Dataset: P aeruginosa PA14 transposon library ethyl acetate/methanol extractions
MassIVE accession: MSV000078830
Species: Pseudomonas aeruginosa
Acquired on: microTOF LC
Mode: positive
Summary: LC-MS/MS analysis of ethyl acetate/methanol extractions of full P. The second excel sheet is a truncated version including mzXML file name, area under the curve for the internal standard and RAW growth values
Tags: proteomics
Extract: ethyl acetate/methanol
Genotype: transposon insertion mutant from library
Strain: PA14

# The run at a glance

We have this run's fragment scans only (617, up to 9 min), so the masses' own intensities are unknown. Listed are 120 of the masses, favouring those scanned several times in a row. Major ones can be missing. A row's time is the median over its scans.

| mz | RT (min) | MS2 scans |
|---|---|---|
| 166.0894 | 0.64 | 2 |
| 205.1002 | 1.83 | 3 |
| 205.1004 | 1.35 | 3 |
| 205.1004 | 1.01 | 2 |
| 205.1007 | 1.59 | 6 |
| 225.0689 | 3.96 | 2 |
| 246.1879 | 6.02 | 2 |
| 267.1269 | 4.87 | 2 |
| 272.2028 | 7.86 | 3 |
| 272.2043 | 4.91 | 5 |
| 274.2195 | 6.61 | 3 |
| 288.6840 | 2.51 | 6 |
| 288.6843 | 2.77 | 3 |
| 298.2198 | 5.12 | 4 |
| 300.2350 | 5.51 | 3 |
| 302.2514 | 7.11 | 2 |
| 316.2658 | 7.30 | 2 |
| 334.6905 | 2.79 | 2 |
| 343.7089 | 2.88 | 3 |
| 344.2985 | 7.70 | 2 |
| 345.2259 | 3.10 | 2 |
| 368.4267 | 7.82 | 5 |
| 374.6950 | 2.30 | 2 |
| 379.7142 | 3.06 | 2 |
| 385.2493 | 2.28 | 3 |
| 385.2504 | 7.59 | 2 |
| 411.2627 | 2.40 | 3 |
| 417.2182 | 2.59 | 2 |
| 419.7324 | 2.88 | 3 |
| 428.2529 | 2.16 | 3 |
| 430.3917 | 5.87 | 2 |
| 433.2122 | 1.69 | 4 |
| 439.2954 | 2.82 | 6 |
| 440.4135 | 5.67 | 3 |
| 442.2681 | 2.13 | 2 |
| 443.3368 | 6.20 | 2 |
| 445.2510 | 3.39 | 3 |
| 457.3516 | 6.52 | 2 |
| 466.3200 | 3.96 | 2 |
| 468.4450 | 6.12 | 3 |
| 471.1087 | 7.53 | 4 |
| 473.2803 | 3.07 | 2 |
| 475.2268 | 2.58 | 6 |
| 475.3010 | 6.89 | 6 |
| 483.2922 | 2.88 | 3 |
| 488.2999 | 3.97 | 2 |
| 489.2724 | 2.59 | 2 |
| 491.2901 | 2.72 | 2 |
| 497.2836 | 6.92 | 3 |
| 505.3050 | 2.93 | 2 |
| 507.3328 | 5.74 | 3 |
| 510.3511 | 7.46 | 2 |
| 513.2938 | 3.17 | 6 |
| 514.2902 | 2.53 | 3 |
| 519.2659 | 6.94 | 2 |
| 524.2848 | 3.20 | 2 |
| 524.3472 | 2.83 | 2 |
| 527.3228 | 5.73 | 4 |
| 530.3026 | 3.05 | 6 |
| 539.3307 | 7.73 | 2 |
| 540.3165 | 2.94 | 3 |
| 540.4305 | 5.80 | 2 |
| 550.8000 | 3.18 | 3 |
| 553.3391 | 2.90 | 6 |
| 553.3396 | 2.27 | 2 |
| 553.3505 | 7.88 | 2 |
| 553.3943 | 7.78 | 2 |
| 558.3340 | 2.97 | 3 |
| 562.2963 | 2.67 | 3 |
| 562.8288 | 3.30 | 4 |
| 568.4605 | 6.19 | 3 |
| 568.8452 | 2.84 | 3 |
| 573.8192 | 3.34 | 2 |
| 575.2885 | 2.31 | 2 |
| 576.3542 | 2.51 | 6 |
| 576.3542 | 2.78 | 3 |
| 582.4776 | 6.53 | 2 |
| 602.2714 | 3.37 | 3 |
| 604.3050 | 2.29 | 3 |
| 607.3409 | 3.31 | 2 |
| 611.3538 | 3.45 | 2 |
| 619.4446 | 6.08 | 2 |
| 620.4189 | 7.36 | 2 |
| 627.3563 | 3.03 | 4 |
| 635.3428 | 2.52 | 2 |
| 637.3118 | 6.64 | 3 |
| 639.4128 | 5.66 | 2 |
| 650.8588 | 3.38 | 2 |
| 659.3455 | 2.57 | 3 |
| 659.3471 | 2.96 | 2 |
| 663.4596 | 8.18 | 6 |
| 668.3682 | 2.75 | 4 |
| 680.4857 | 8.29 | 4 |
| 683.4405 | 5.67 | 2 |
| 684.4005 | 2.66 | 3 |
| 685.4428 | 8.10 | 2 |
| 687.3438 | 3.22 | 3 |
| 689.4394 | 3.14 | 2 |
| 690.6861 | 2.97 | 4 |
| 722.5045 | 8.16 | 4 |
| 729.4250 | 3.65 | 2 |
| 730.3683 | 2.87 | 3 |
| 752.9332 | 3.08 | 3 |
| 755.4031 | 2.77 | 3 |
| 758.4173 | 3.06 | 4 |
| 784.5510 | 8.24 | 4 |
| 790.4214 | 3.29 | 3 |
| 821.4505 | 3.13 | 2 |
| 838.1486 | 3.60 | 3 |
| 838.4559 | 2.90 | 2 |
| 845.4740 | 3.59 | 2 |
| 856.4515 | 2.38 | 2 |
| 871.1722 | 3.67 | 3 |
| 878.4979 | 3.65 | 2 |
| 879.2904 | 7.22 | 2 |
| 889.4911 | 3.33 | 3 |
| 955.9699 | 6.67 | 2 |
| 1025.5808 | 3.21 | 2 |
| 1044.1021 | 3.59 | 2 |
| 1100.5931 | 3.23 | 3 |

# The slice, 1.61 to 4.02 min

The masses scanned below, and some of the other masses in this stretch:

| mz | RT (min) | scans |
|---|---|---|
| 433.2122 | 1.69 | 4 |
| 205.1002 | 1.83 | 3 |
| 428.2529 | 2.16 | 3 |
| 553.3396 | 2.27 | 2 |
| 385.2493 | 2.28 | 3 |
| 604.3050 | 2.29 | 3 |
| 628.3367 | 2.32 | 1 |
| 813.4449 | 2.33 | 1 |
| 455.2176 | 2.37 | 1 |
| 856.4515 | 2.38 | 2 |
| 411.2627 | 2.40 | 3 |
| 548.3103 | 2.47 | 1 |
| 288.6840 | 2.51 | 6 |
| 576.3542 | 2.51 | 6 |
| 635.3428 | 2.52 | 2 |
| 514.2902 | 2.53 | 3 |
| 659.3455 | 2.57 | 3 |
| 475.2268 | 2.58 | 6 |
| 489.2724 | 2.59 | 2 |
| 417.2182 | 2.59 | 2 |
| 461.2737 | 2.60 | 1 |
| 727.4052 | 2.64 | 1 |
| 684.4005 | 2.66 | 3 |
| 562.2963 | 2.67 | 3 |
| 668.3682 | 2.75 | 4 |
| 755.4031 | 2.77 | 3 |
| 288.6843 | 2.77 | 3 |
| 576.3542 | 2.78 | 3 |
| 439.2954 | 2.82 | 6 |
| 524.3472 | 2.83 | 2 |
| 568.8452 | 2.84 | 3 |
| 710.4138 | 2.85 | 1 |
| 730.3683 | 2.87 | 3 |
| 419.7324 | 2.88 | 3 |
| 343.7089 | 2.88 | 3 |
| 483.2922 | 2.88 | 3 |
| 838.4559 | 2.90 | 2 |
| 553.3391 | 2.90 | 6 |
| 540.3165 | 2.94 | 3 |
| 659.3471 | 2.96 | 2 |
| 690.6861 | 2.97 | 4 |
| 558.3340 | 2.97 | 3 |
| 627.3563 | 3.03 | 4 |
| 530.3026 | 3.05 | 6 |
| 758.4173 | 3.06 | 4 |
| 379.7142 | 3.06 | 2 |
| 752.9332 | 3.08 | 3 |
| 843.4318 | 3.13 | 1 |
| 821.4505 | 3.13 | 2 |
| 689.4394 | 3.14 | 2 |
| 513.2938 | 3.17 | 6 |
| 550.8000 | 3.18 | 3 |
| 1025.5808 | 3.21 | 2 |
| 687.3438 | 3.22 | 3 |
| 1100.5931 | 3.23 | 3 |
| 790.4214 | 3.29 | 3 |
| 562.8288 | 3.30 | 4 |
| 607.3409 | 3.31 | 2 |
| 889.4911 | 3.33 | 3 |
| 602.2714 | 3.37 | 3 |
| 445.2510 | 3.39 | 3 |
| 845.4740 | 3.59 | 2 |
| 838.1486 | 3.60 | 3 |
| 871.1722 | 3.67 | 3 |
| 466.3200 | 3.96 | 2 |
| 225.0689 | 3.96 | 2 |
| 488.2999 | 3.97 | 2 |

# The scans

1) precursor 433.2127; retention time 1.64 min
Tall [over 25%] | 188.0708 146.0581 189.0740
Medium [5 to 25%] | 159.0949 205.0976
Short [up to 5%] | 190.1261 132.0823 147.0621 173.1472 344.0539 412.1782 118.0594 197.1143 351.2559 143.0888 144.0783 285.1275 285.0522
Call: Tentative composition C26H29N2O4+. A better scan would help confirm this. (p = 0.68).
Peak formulas, by exact mass:
- 132.0823 = C9H10N+
- 188.0708 = C11H10NO2+
- 205.0976 = C11H13N2O2+
- 285.1275 = C21H17O+

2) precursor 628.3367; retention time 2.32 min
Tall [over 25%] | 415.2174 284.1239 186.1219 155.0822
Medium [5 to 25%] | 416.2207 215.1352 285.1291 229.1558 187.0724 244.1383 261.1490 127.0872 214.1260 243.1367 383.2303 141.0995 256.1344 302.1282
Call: Likely formula C27H45N7O10 ([M+H]+, ion C27H46N7O10+). A better scan would help confirm this. (p = 0.82).
Peak formulas, by exact mass:
- 127.0872 = C6H11N2O+
- 155.0822 = C7H11N2O2+
- 229.1558 = C11H21N2O3+
- 261.1490 = C16H21O3+

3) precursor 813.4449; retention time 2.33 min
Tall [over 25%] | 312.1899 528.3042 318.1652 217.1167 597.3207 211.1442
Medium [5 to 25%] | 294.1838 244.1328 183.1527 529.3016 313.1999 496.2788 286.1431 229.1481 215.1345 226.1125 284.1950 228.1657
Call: Likely formula C36H60N8O13 ([M+H]+, ion C36H61N8O13+). A better scan would help confirm this. (p = 0.75).
Peak formulas, by exact mass:
- 211.1442 = C11H19N2O2+
- 226.1125 = C5H16N5O5+

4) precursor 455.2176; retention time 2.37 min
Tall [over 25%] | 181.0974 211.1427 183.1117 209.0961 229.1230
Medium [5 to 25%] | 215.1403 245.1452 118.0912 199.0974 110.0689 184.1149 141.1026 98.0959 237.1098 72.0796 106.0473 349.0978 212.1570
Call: Likely formula C20H30N4O8 ([M+H]+, ion C20H31N4O8+). A better scan would help confirm this. (p = 0.73).
Peak formulas, by exact mass:
- 72.0796 = C4H10N+
- 98.0959 = C6H12N+
- 141.1026 = C7H13N2O+
- 181.0974 = C9H13N2O2+
- 183.1117 = C9H15N2O2+
- 209.0961 = C15H13O+
- 211.1427 = C11H19N2O2+
- 215.1403 = C10H19N2O3+
- 229.1230 = C15H17O2+
Chance of each structure for C20H30N4O8 [M+H]+:
- 16% CC(C)C(NC(=O)C1CCCN1C(=O)C(CCC(=O)O)NC(=O)C1CCC(=O)N1)C(=O)O (in silico)
- 84% none of these

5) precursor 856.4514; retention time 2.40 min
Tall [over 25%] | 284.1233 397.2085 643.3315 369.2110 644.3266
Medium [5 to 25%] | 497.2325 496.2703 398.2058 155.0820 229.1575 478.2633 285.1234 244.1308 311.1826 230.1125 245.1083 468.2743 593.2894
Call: Likely formula C37H61N9O14 ([M+H]+, ion C37H62N9O14+). A better scan would help confirm this. (p = 0.77).
Peak formulas, by exact mass:
- 155.0820 = C7H11N2O2+
- 229.1575 = C16H21O+

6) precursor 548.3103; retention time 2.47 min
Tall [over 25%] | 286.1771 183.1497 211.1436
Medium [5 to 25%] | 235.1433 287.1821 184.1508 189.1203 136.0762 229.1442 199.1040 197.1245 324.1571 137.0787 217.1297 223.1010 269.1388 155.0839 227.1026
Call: Tentative composition C27H42N5O7+. This ion alone may not settle the call. (p = 0.69).
Peak formulas, by exact mass:
- 136.0762 = C8H10NO+
- 155.0839 = C12H11+
- 183.1497 = C10H19N2O+
- 197.1245 = C5H17N4O4+
- 199.1040 = C4H15N4O5+
- 211.1436 = C11H19N2O2+
- 217.1297 = C8H17N4O3+
- 223.1010 = C6H15N4O5+
- 227.1026 = C10H15N2O4+
- 235.1433 = C13H19N2O2+

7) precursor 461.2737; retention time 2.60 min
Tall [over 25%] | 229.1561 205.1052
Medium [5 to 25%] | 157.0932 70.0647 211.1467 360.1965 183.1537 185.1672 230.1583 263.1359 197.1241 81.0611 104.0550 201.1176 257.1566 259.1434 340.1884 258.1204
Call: Likely formula C22H38N4O5 ([M+Na]+, ion C22H38N4NaO5+). (p = 0.89). Likely class: Polypeptides. This ion alone may not settle the call.
Peak formulas, by exact mass:
- 70.0647 = C4H8N+
- 157.0932 = C5H14N2NaO2+
- 258.1204 = C12H17N3NaO2+

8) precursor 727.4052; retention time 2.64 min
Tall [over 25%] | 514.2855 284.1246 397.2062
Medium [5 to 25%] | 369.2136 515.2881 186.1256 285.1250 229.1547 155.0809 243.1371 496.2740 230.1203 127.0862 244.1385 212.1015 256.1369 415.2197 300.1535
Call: Tentative composition C32H55N8O11+. (p = 0.88).
Peak formulas, by exact mass:
- 127.0862 = C6H11N2O+
- 155.0809 = C7H11N2O2+
- 229.1547 = C11H21N2O3+

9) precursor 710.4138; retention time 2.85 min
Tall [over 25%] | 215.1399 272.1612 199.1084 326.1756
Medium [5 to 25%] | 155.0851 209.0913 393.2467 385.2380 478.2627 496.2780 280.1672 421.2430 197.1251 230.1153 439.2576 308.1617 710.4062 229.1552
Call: Tentatively CC(C)CC(NC(=O)C(NC(=O)C1CCCN1C(=O)C(N)CCC(=O)O)C(C)C)C(=O)NCC(=O)N1CCCC1C(=O)NC(C(=O)O)C(C)C or a related isomer (C33H55N7O10, [M+H]+). (p = 0.63). Likely class: Polypeptides.
Peak formulas, by exact mass:
- 155.0851 = C12H11+
- 197.1251 = C5H17N4O4+
- 199.1084 = C9H15N2O3+
- 209.0913 = C10H13N2O3+
- 215.1399 = C10H19N2O3+
- 229.1552 = C11H21N2O3+
- 710.4062 = C33H56N7O10+ precursor

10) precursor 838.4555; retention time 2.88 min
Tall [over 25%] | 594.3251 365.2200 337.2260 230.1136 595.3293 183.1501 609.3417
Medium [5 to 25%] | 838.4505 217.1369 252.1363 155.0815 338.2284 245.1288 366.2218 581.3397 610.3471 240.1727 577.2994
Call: Tentatively CCC(C)C(NC(=O)C1CCCN1C(=O)CNC(=O)C1CCCN1C(=O)C(Cc1ccccc1)NC(=O)C1CCCN1)C(=O)N1CCCC1C(=O)NC(CC(N)=O)C(=O)O or a related isomer (C41H59N9O10, [M+H]+). (p = 0.51). Likely class: Peptidomimetics.
Peak formulas, by exact mass:
- 155.0815 = C7H11N2O2+
- 183.1501 = C10H19N2O+
- 838.4505 = C41H60N9O10+ precursor

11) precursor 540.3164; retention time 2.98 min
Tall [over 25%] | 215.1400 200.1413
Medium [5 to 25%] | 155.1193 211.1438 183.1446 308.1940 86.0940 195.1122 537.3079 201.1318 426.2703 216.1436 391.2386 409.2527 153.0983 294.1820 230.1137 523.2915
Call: Tentative composition C29H42N5O5+. This ion alone may not settle the call. (p = 0.64).
Peak formulas, by exact mass:
- 155.1193 = C8H15N2O+
- 195.1122 = C10H15N2O2+
- 211.1438 = C11H19N2O2+
- 215.1400 = C10H19N2O3+
- 230.1137 = C9H16N3O4+
- 391.2386 = C25H31N2O2+
- 523.2915 = C29H39N4O5+ (NH3 lost)

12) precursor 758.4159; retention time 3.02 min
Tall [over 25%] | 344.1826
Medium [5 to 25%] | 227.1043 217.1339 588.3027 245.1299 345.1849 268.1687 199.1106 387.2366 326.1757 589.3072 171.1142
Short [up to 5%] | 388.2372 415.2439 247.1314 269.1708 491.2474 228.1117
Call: Likely formula C37H55N7O10 ([M+H]+, ion C37H56N7O10+). (p = 0.86). Likely class: Carboxylic acids and derivatives.
Peak formulas, by exact mass:
- 171.1142 = C8H15N2O2+
- 199.1106 = C14H15O+
- 217.1339 = C13H17N2O+
Chance of each structure for C37H55N7O10 [M+H]+:
- 22% CC(NC(=O)C(N)C(C)C)C(=O)N1CCCC1C(=O)NC(Cc1ccccc1)C(=O)N1CCCC1C(=O)NC(CCC(=O)O)C(=O)NC(C(=O)O)C(C)C (in silico)
- 78% none of these

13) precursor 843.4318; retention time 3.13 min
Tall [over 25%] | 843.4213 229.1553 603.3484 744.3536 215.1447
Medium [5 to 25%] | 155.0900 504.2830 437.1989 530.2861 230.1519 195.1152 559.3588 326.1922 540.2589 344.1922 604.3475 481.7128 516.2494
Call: Likely formula C38H60N8O12 ([M+Na]+, ion C38H60N8NaO12+). This ion alone may not settle the call. (p = 0.75).
Peak formulas, by exact mass:
- 215.1447 = C15H19O+
- 843.4213 = C38H60N8NaO12+ precursor

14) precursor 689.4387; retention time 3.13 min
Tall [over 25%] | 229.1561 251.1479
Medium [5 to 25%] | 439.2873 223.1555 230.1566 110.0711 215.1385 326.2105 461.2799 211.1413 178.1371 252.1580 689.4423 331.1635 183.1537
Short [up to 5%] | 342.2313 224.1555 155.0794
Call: Likely formula C34H56N8O7 ([M+H]+, ion C34H57N8O7+). (p = 0.92).
Peak formulas, by exact mass:
- 110.0711 = C5H8N3+
- 689.4423 = C34H57N8O7+ precursor
Chance of each structure for C34H56N8O7 [M+H]+:
- 28% CC(C)CC(NC(=O)C1CCCN1C(=O)C(CC(C)C)NC(=O)C1CCCN1C(=O)C(CC(C)C)NC(=O)C(N)Cc1cnc[nH]1)C(=O)O
- 72% none of these

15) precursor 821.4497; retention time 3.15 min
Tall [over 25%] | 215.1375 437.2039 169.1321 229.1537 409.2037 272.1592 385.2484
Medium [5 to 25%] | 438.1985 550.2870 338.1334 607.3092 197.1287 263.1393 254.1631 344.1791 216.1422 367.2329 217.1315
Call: Elutes with scan 13, and together they fit one molecule, C38H60N8O12, as [M+Na]+ there and [M+H]+ here. That would make the ion C38H61N8O12+.
Peak formulas, by exact mass:
- 197.1287 = C10H17N2O2+
Chance of each structure for C38H60N8O12 [M+H]+:
- 16% CC(C)CC(NC(=O)C(NC(=O)C1CCCN1C(=O)C(CCC(=O)O)NC(=O)C1CCC(=O)N1)C(C)C)C(=O)NCC(=O)N1CCCC1C(=O)NC(C(=O)O)C(C)C (in silico)
- 84% none of these

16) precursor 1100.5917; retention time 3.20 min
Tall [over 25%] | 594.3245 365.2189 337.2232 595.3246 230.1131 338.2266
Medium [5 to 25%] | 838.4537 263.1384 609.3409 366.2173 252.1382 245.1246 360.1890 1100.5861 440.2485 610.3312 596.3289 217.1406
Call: The ion is C55H78N11O13+. (p = 0.98). Likely class: Carboxylic acids and derivatives.
Peak formulas, by exact mass:
- 217.1406 = C7H17N6O2+
- 252.1382 = C17H18NO+
- 1100.5861 = C55H78N11O13+ precursor

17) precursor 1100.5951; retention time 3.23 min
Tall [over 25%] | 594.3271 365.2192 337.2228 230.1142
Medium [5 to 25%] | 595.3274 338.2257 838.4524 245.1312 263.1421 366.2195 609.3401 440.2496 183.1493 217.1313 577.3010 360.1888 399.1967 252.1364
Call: The ion is C55H78N11O13+. (p = 0.98). Likely class: Carboxylic acids and derivatives.
Peak formulas, by exact mass:
- 183.1493 = C10H19N2O+

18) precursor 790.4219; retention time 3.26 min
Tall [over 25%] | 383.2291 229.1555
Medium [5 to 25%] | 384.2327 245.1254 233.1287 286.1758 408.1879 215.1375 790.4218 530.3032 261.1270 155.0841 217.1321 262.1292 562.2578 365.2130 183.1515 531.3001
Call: Tentative composition C41H56N7O9+. A better scan would help confirm this. (p = 0.72).
Peak formulas, by exact mass:
- 155.0841 = C12H11+
- 229.1555 = C11H21N2O3+
- 233.1287 = C13H17N2O2+
- 245.1254 = C9H17N4O4+
- 261.1270 = C19H17O+
- 790.4218 = C41H56N7O9+ precursor
Chance of each structure for C41H55N7O9 [M+H]+:
- 42% CCC(C)C(NC(=O)C1CCCN1C(=O)CNC(=O)C1CCCN1C(=O)C(Cc1ccccc1)NC(=O)C1CCCN1C(=O)C(N)Cc1ccc(O)cc1)C(=O)O
- 58% none of these

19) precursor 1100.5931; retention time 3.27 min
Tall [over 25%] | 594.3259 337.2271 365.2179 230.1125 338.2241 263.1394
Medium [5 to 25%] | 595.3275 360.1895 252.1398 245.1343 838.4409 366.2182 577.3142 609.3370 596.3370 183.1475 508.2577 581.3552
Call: The ion is C55H78N11O13+. (p = 0.98) Likely class: Carboxylic acids and derivatives.

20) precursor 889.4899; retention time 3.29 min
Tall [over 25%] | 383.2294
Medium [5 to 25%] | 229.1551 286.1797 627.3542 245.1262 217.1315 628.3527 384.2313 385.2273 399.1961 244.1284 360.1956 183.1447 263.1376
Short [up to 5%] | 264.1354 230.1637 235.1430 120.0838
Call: Tentatively CCC(C)C(NC(=O)C1CCCN1C(=O)CNC(=O)C1CCCN1C(=O)C(Cc1ccccc1)NC(=O)C1CCCN1C(=O)C(Cc1ccc(O)cc1)NC(=O)C(N)C(C)C)C(=O)O or a related isomer (C46H64N8O10, [M+H]+). (p = 0.51). Likely class: Carboxylic acids and derivatives.
Peak formulas, by exact mass:
- 229.1551 = C11H21N2O3+
Chance of each structure for C46H64N8O10 [M+H]+:
- 38% CCC(C)C(NC(=O)C1CCCN1C(=O)CNC(=O)C1CCCN1C(=O)C(Cc1ccccc1)NC(=O)C1CCCN1C(=O)C(Cc1ccc(O)cc1)NC(=O)C(N)C(C)C)C(=O)O
- 62% none of these

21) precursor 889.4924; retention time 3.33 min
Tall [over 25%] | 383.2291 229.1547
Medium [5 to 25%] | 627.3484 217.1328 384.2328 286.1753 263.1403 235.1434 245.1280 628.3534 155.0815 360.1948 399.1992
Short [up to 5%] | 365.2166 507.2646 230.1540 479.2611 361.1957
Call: Tentatively CCC(C)C(NC(=O)C1CCCN1C(=O)CNC(=O)C1CCCN1C(=O)C(Cc1ccccc1)NC(=O)C1CCCN1C(=O)C(Cc1ccc(O)cc1)NC(=O)C(N)C(C)C)C(=O)O or a related isomer (C46H64N8O10, [M+H]+). (p = 0.51). Likely class: Carboxylic acids and derivatives.
Peak formulas, by exact mass:
- 155.0815 = C7H11N2O2+
- 217.1328 = C13H17N2O+
- 229.1547 = C11H21N2O3+
Chance of each structure for C46H64N8O10 [M+H]+:
- 38% CCC(C)C(NC(=O)C1CCCN1C(=O)CNC(=O)C1CCCN1C(=O)C(Cc1ccccc1)NC(=O)C1CCCN1C(=O)C(Cc1ccc(O)cc1)NC(=O)C(N)C(C)C)C(=O)O
- 62% none of these

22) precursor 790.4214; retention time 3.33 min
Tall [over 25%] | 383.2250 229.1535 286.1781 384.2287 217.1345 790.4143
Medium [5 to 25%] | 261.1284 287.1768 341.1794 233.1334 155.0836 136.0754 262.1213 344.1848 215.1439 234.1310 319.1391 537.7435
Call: [M+H]+ of C41H55N7O9; probably CCC(C)C(NC(=O)C1CCCN1C(=O)CNC(=O)C1CCCN1C(=O)C(Cc1ccccc1)NC(=O)C1CCCN1C(=O)C(N)Cc1ccc(O)cc1)C(=O)O or a near isomer. (p = 0.70).
Peak formulas, by exact mass:
- 136.0754 = C8H10NO+
- 155.0836 = C12H11+
- 215.1439 = C15H19O+
- 217.1345 = C13H17N2O+
- 229.1535 = C11H21N2O3+
- 790.4143 = C41H56N7O9+ precursor

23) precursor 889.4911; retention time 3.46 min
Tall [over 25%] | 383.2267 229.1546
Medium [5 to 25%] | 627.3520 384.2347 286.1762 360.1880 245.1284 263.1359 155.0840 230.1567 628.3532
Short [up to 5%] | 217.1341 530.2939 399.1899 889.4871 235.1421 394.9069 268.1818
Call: Tentatively CCC(C)C(NC(=O)C1CCCN1C(=O)CNC(=O)C1CCCN1C(=O)C(Cc1ccccc1)NC(=O)C1CCCN1C(=O)C(Cc1ccc(O)cc1)NC(=O)C(N)C(C)C)C(=O)O or a related isomer (C46H64N8O10, [M+H]+). (p = 0.51). Likely class: Carboxylic acids and derivatives.
Peak formulas, by exact mass:
- 155.0840 = C12H11+
- 217.1341 = C13H17N2O+
- 889.4871 = C46H65N8O10+ precursor
Chance of each structure for C46H64N8O10 [M+H]+:
- 38% CCC(C)C(NC(=O)C1CCCN1C(=O)CNC(=O)C1CCCN1C(=O)C(Cc1ccccc1)NC(=O)C1CCCN1C(=O)C(Cc1ccc(O)cc1)NC(=O)C(N)C(C)C)C(=O)O
- 62% none of these

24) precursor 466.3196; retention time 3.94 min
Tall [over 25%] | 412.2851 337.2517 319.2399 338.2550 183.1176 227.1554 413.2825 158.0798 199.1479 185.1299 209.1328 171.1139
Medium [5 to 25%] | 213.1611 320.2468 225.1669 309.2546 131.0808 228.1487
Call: Tentatively glycocholic acid, CC(CCC(=O)NCC(=O)O)C1CCC2C3C(O)CC4CC(O)CCC4(C)C3CC(O)C12C (C26H43NO6, [M+H]+). (p = 0.54). Likely class: Steroids and steroid derivatives.
Peak formulas, by exact mass:
- 158.0798 = C7H12NO3+
- 183.1176 = C14H15+
- 199.1479 = C15H19+
- 209.1328 = C16H17+
- 309.2546 = C23H33+
- 319.2399 = C24H31+
- 320.2468 = C16H34NO5+
- 337.2517 = C24H33O+
- 412.2851 = C26H38NO3+ (3 H2O lost)
Chance of each structure for C26H43NO6 [M+H]+:
- 54% glycocholic acid, CC(CCC(=O)NCC(=O)O)C1CCC2C3C(O)CC4CC(O)CCC4(C)C3CC(O)C12C
- 6% CC(CCC(=O)NCC(=O)O)C1CCC2C3(O)CCC4CC(O)CCC4(C)C3CC(O)C12C
- 40% none of these

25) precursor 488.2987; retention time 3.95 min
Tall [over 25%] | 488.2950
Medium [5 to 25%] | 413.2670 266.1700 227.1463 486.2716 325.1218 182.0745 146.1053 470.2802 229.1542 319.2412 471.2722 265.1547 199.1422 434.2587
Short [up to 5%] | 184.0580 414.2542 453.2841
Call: Comes out with scan 24, and the two masses fit one molecule, C26H43NO6, as [M+H]+ there and [M+Na]+ here. That would make the ion C26H43NNaO6+.
Peak formulas, by exact mass:
- 184.0580 = C6H11NNaO4+
- 229.1542 = C14H22NaO+
- 265.1547 = C17H22NaO+
- 266.1700 = C13H25NNaO3+
- 413.2670 = C24H38NaO4+ (C2H5NO2 lost)
- 471.2722 = C26H40NaO6+ (NH3 lost)
- 488.2950 = C26H43NNaO6+ precursor

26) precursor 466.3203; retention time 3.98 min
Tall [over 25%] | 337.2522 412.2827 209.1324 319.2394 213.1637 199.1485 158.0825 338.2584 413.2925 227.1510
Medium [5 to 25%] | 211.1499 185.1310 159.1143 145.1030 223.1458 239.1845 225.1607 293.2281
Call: Tentatively glycocholic acid, CC(CCC(=O)NCC(=O)O)C1CCC2C3C(O)CC4CC(O)CCC4(C)C3CC(O)C12C (C26H43NO6, [M+H]+). (p = 0.54). Likely class: Steroids and steroid derivatives.
Peak formulas, by exact mass:
- 145.1030 = C11H13+
- 158.0825 = C7H12NO3+
- 185.1310 = C14H17+
- 199.1485 = C15H19+
- 209.1324 = C16H17+
- 211.1499 = C16H19+
- 213.1637 = C16H21+
- 223.1458 = C17H19+
- 319.2394 = C24H31+
- 337.2522 = C24H33O+
- 412.2827 = C26H38NO3+ (3 H2O lost)
Chance of each structure for C26H43NO6 [M+H]+:
- 54% glycocholic acid, CC(CCC(=O)NCC(=O)O)C1CCC2C3C(O)CC4CC(O)CCC4(C)C3CC(O)C12C
- 6% CC(CCC(=O)NCC(=O)O)C1CCC2C3(O)CCC4CC(O)CCC4(C)C3CC(O)C12C
- 40% none of these

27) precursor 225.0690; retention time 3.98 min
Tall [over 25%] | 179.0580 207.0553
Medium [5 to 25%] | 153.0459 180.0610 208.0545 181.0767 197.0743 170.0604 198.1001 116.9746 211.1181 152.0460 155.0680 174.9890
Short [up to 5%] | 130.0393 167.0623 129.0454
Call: The ion is C13H9N2O2+. Some main peaks are unassigned, so the spectrum may be mixed.

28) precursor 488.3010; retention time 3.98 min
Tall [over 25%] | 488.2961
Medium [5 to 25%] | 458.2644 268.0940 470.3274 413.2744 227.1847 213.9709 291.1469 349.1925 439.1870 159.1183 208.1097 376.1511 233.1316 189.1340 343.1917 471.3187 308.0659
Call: Comes out with scan 24, and together they fit one molecule, C26H43NO6, as [M+H]+ there and [M+Na]+ here. Tentatively glycocholic acid, CC(CCC(=O)NCC(=O)O)C1CCC2C3C(O)CC4CC(O)CCC4(C)C3CC(O)C12C (C26H43NO6, [M+Na]+). (p = 0.53). Likely class: Steroids and steroid derivatives. This ion alone may not settle the call.
Peak formulas, by exact mass:
- 159.1183 = C12H15+
- 343.1917 = C19H28NaO4+
- 488.2961 = C26H43NNaO6+ precursor

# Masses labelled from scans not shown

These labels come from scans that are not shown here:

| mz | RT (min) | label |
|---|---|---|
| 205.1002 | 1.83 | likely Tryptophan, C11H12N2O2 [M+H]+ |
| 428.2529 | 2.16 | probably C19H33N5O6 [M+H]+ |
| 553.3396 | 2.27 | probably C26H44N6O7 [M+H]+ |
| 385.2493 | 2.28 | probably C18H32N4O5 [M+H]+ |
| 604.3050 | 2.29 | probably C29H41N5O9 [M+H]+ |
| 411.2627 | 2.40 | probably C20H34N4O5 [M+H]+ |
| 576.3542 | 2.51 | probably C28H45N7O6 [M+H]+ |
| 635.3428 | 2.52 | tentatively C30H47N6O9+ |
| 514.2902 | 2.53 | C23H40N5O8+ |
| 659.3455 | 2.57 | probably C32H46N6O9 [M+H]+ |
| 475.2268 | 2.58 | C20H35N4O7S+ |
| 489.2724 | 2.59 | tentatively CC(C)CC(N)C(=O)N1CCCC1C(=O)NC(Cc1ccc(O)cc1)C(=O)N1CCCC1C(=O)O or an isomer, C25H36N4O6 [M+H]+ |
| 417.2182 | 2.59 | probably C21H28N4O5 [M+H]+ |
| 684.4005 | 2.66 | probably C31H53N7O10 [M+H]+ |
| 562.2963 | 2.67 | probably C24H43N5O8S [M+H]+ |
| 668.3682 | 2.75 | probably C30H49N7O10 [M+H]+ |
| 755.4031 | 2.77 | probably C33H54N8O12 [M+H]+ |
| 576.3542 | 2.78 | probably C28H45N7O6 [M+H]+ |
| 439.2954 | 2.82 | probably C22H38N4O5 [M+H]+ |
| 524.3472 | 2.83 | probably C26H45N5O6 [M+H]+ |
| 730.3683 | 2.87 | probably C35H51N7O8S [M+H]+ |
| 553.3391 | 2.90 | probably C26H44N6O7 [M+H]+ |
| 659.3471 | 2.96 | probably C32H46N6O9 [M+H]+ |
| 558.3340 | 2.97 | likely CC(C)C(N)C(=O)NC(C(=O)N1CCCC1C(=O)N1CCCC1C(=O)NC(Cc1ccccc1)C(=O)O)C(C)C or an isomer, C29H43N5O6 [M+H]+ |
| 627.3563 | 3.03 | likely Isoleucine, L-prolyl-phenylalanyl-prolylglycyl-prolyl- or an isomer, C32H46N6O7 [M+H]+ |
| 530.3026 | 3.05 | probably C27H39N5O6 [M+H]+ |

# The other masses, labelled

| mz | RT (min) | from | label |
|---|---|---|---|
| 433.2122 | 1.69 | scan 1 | tentatively C26H29N2O4+ |
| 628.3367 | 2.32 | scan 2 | probably C27H45N7O10 [M+H]+ |
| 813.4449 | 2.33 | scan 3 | probably C36H60N8O13 [M+H]+ |
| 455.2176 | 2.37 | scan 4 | probably C20H30N4O8 [M+H]+ |
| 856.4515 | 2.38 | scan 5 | probably C37H61N9O14 [M+H]+ |
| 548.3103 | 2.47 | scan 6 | tentatively C27H42N5O7+ |
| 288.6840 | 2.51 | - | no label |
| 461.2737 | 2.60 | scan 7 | probably C22H38N4O5 [M+Na]+ |
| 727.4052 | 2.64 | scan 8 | tentatively C32H55N8O11+ |
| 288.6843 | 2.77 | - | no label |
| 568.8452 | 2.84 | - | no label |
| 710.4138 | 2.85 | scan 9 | tentatively CC(C)CC(NC(=O)C(NC(=O)C1CCCN1C(=O)C(N)CCC(=O)O)C(C)C)C(=O)NCC(=O)N1CCCC1C(=O)NC(C(=O)O)C(C)C or an isomer, C33H55N7O10 [M+H]+ |
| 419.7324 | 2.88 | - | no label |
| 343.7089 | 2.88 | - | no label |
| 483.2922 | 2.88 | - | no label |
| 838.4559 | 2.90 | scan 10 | tentatively CCC(C)C(NC(=O)C1CCCN1C(=O)CNC(=O)C1CCCN1C(=O)C(Cc1ccccc1)NC(=O)C1CCCN1)C(=O)N1CCCC1C(=O)NC(CC(N)=O)C(=O)O or an isomer, C41H59N9O10 [M+H]+ |
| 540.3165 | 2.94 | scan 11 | tentatively C29H42N5O5+ |
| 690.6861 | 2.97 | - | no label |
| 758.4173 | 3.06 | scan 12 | probably C37H55N7O10 [M+H]+ |
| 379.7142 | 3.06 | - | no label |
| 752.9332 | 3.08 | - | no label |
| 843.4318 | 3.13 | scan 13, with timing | probably [M+Na]+ of the molecule that gives 821.4505 (C38H60N8O12) |
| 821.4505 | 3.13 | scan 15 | probably C38H60N8O12 [M+H]+ |
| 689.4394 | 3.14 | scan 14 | probably C34H56N8O7 [M+H]+ |
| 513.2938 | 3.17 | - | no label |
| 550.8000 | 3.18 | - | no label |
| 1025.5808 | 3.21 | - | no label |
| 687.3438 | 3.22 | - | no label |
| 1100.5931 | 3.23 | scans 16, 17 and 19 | C55H78N11O13+ |
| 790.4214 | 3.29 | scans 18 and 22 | likely CCC(C)C(NC(=O)C1CCCN1C(=O)CNC(=O)C1CCCN1C(=O)C(Cc1ccccc1)NC(=O)C1CCCN1C(=O)C(N)Cc1ccc(O)cc1)C(=O)O or an isomer, C41H55N7O9 [M+H]+ |
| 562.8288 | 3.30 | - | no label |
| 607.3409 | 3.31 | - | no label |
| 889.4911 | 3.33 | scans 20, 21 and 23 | tentatively CCC(C)C(NC(=O)C1CCCN1C(=O)CNC(=O)C1CCCN1C(=O)C(Cc1ccccc1)NC(=O)C1CCCN1C(=O)C(Cc1ccc(O)cc1)NC(=O)C(N)C(C)C)C(=O)O or an isomer, C46H64N8O10 [M+H]+ |
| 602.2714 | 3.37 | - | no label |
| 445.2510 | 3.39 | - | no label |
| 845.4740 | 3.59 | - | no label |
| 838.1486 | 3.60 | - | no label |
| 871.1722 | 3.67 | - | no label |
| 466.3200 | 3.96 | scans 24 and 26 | tentatively glycocholic acid, C26H43NO6 [M+H]+ |
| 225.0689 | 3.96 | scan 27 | probably C13H9N2O2+ (the spectrum may be mixed) |
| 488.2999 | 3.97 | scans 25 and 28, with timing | probably [M+Na]+ of the molecule that gives 466.3200 (tentatively glycocholic acid) |

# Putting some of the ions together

- At 3.13 min, 2 masses probably come from one molecule, C38H60N8O12: 821.4505 [M+H]+ and 843.4318 [M+Na]+.
- At 3.96 min, 2 masses probably come from one molecule, tentatively glycocholic acid (C26H43NO6): 466.3200 [M+H]+ and 488.2999 [M+Na]+.